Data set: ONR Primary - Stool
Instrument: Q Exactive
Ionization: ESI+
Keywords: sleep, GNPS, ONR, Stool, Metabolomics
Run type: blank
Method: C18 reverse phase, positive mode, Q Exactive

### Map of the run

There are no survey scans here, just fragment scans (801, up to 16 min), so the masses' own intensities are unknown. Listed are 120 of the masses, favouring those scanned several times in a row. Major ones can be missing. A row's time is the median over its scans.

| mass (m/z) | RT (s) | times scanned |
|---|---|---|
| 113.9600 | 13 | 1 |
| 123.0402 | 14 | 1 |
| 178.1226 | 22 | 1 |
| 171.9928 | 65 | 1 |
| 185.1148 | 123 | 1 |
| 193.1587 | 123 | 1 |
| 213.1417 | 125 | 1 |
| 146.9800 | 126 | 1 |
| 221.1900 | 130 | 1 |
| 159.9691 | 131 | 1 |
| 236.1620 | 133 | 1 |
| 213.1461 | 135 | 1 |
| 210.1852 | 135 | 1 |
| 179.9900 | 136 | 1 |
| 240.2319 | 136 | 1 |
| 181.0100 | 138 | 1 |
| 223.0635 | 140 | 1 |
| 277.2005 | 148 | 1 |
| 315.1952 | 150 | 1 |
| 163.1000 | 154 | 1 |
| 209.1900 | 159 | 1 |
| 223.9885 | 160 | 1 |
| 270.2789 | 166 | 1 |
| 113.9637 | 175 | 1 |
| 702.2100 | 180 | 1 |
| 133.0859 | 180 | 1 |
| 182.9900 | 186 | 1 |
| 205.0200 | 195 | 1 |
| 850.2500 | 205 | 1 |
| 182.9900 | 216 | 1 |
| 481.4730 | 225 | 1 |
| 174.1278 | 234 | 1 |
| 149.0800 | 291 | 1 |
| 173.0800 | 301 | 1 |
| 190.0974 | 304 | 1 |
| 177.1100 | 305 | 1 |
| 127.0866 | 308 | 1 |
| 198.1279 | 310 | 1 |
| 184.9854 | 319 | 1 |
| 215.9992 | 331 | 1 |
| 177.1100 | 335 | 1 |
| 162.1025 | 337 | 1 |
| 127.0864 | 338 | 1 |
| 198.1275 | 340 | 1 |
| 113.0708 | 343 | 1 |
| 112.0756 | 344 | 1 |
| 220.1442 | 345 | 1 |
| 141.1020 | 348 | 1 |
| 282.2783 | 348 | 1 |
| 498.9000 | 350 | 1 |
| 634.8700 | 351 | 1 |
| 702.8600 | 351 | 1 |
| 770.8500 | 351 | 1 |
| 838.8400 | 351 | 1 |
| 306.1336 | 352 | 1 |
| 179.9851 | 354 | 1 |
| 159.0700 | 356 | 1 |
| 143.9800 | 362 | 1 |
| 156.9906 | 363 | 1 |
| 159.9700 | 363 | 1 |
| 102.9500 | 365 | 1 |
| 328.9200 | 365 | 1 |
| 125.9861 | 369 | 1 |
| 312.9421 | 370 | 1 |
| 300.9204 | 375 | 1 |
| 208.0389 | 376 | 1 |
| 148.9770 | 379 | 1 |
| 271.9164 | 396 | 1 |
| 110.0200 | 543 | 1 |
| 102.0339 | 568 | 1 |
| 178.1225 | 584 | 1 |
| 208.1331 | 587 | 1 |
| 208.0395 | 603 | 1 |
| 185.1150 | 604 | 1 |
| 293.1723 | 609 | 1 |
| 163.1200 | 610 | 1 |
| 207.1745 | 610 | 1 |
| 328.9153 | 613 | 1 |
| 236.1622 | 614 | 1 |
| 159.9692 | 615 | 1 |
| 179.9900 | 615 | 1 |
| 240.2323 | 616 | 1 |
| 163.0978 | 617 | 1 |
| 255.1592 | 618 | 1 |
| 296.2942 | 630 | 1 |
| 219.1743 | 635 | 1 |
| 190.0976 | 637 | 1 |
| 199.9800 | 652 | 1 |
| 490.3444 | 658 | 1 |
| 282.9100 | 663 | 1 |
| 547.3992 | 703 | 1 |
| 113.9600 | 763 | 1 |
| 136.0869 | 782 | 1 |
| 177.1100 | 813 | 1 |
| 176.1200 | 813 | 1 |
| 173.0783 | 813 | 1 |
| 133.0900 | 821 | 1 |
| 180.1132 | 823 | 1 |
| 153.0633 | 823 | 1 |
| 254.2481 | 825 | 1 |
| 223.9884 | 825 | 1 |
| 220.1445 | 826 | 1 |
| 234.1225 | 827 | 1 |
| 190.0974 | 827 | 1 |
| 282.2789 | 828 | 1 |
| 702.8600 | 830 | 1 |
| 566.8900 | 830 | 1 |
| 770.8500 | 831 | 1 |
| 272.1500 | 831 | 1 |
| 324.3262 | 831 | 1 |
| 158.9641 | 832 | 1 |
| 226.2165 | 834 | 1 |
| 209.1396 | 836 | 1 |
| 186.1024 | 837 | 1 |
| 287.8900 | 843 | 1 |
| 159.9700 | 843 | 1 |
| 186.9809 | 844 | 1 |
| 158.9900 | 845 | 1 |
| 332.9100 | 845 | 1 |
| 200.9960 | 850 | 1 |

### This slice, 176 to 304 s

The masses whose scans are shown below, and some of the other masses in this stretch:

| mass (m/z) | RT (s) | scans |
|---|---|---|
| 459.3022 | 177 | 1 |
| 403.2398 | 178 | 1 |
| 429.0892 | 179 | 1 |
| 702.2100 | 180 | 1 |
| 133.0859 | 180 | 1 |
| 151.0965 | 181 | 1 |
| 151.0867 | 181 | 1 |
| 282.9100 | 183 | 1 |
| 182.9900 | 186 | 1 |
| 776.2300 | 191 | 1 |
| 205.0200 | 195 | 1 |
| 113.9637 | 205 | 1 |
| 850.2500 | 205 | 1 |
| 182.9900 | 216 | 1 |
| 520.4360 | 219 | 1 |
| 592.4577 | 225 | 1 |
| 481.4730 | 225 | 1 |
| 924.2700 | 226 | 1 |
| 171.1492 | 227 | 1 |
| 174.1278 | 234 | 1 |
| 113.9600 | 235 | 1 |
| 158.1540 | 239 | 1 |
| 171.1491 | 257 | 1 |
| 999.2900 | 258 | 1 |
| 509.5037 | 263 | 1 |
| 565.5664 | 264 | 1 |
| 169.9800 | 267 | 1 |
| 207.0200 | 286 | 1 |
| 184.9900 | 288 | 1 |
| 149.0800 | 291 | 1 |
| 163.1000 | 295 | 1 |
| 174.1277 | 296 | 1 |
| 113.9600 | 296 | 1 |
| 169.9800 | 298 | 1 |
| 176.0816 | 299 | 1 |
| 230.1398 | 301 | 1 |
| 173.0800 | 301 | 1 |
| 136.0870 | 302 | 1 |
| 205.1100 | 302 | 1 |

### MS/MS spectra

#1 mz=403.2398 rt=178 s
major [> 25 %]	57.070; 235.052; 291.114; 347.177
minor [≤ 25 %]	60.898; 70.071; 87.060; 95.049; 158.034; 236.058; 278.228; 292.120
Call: C24H36O3P+; most likely C24H35O3P as [M+H]+. No structure assigned. Class: Benzene and substituted derivatives.
Peaks:
m/z 57.070 C4H9+
m/z 235.052 C12H12O3P+
m/z 291.114 C16H20O3P+
m/z 347.177 C20H28O3P+
Ranked candidates for C24H35O3P [M+H]+:
CC(C)(C)c1ccc(OP(O)Oc2ccc(C(C)(C)C)cc2C(C)(C)C)cc1 (0.12)
CC(C)(C)c1ccc(OP(O)Oc2ccccc2C(C)(C)C)c(C(C)(C)C)c1 (0.09)
CCCCOP(Oc1ccc(C(C)(C)C)cc1)Oc1ccc(C(C)(C)C)cc1 (in silico) (0.04)
something else (0.75)

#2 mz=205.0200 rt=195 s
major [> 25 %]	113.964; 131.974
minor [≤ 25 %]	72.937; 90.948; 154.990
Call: Reads as inorganic or metal-containing ion.

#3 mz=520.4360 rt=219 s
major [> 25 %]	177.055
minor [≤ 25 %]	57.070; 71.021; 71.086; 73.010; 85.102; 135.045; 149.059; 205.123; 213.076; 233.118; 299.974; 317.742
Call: C32H58NO4+; most likely C32H54O4 as [M+NH4]+. No structure assigned.
Peaks:
m/z 57.070 C4H9+
m/z 71.086 C5H11+
m/z 149.059 C9H9O2+
m/z 177.055 C10H9O3+
m/z 233.118 C14H17O3+

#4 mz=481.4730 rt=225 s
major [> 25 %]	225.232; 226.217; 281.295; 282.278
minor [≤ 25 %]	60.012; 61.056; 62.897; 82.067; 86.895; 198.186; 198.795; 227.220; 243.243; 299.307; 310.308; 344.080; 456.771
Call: C30H61N2O2+; most likely C30H60N2O2 as [M+H]+. No structure assigned.
Peaks:
m/z 225.232 C14H29N2+
m/z 226.217 C14H28NO+
m/z 243.243 C14H31N2O+
m/z 281.295 C18H37N2+
m/z 282.278 C18H36NO+
Ranked candidates for C30H60N2O2 [M+H]+:
CCCCCCCCCCCCCCCC(=O)NCCNC(=O)CCCCCCCCCCC (in silico) (0.18)
something else (0.82)

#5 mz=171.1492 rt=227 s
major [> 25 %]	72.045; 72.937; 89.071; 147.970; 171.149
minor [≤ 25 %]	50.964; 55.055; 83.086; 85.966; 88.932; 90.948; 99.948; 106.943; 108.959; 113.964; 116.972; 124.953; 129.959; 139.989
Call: C9H19N2O+; most likely C9H18N2O as [M+H]+. No structure assigned.
Peaks:
m/z 55.055 C4H7+
m/z 72.045 C3H6NO+
m/z 83.086 C6H11+
m/z 89.071 C3H9N2O+
m/z 171.149 precursor
Ranked candidates for C9H18N2O [M+H]+:
3-Cyclohexyl-1,1-dimethylurea, CN(C)C(=O)NC1CCCCC1 (0.30)
something else (0.70)

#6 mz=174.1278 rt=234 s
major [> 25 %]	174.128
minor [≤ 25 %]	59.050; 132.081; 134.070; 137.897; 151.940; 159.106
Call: C12H16N+; most likely C12H15N as [M+H]+. No structure assigned.
Peaks:
m/z 132.081 C9H10N+
m/z 174.128 precursor
Ranked candidates for C12H17NO [M+H-H2O]+:
Pentedrone, CCCC(NC)C(=O)c1ccccc1 (0.13)
something else (0.87)

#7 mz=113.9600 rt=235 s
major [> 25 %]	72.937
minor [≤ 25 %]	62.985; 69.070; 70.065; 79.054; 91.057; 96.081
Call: Reads as inorganic or metal-containing ion. This scan alone may not settle the call.

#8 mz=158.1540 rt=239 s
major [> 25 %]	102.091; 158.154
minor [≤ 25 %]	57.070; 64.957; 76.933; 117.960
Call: C9H20NO+; most likely C9H19NO as [M+H]+. No structure assigned.
Peaks:
m/z 57.070 C4H9+
m/z 102.091 C5H12NO+
m/z 158.154 precursor
Ranked candidates for C9H19NO [M+H]+:
N,N-dibutylformamide, CCCCN(C=O)CCCC (0.42)
N-tert-butyl-2,2-dimethylpropanamide, CC(C)(C)NC(=O)C(C)(C)C (0.05)
something else (0.53)

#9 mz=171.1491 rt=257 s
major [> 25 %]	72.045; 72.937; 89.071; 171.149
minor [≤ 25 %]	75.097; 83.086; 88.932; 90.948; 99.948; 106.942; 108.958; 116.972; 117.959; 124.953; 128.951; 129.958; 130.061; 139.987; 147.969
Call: C9H19N2O+; most likely C9H18N2O as [M+H]+. No structure assigned.
Peaks:
m/z 72.045 C3H6NO+
m/z 83.086 C6H11+
m/z 89.071 C3H9N2O+
m/z 171.149 precursor
Ranked candidates for C9H18N2O [M+H]+:
3-Cyclohexyl-1,1-dimethylurea, CN(C)C(=O)NC1CCCCC1 (0.30)
something else (0.70)

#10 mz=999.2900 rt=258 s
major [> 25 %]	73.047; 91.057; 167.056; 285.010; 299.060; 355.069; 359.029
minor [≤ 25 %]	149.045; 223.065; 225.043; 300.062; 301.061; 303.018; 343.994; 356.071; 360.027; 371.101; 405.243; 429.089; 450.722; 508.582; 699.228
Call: Reads as siloxane background ion.

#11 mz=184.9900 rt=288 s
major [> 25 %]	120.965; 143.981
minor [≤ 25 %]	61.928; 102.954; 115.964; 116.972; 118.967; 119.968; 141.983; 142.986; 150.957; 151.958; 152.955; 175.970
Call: Reads as inorganic or metal-containing ion.

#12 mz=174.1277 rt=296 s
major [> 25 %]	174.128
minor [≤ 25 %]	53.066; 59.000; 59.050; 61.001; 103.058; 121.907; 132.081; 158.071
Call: Composition C12H16N+; not identified further.

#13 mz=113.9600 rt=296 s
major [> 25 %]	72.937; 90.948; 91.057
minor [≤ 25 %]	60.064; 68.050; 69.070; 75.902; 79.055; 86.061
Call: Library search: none. Formula: undetermined.

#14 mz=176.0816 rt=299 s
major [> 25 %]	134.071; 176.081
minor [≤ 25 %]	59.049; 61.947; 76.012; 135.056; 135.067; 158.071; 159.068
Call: C9H10N3O+; most likely C9H9N3O as [M+H]+. No structure assigned.
Peaks:
m/z 59.049 C3H7O+
m/z 134.071 C7H8N3+
m/z 135.056 C7H7N2O+
m/z 158.071 C9H8N3+
m/z 176.081 precursor

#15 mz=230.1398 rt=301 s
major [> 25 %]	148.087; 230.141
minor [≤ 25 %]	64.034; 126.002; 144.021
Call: Composition C12H16N5+; not identified further. This ion alone may not settle the call.
Peaks:
m/z 148.087 C8H10N3+
m/z 230.141 precursor

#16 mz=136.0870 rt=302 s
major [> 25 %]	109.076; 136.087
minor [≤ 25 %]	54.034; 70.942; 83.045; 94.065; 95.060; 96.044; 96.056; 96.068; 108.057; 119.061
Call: Composition C7H10N3+; not identified further.
Peaks:
m/z 54.034 C3H4N+
m/z 94.065 C6H8N+
m/z 95.060 C5H7N2+
m/z 96.056 C4H6N3+
m/z 108.057 C5H6N3+
m/z 109.076 C6H9N2+
m/z 119.061 C7H7N2+
m/z 136.087 precursor

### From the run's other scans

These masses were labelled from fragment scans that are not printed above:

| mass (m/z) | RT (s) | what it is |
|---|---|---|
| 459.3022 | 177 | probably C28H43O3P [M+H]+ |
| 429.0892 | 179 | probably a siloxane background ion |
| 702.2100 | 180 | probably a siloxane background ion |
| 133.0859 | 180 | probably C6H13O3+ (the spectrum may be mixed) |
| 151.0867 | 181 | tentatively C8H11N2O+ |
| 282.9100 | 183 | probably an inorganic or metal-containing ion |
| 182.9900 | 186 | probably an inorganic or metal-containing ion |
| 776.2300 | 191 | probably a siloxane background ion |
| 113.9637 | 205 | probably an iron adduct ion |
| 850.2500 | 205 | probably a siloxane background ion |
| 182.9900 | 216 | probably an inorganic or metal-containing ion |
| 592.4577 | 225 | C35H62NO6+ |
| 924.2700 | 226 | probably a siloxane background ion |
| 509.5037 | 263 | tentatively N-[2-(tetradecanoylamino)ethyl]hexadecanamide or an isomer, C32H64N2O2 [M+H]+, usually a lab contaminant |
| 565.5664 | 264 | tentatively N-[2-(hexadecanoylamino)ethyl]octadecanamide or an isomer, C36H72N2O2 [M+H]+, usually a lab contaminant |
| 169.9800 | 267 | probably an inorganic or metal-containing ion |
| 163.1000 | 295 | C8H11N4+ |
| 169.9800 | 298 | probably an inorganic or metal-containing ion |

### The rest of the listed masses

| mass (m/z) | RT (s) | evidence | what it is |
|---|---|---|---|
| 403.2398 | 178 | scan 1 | probably C24H35O3P [M+H]+ |
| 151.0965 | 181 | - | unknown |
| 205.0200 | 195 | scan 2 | probably an inorganic or metal-containing ion |
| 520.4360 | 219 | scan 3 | probably C32H54O4 [M+NH4]+ |
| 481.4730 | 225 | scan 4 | probably C30H60N2O2 [M+H]+ |
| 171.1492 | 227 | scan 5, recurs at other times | probably C9H18N2O [M+H]+ (perhaps background, or a peak's tail) |
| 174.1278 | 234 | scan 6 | probably C12H15N [M+H]+ |
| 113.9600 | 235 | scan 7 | probably an inorganic or metal-containing ion |
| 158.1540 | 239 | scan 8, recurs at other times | probably C9H19NO [M+H]+ (perhaps background, or a peak's tail) |
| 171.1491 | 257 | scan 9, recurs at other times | probably C9H18N2O [M+H]+ (perhaps background, or a peak's tail) |
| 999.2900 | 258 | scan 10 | probably a siloxane background ion |
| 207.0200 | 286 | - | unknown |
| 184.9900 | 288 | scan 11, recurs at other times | probably an inorganic or metal-containing ion (perhaps background, or a peak's tail) |
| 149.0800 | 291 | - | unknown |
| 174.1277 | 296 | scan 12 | probably C12H16N+ |
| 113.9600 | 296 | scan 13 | unknown |
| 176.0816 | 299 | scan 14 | probably C9H9N3O [M+H]+ |
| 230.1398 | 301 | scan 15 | probably C12H16N5+ |
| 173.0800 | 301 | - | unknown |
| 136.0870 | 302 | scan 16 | C7H10N3+ |
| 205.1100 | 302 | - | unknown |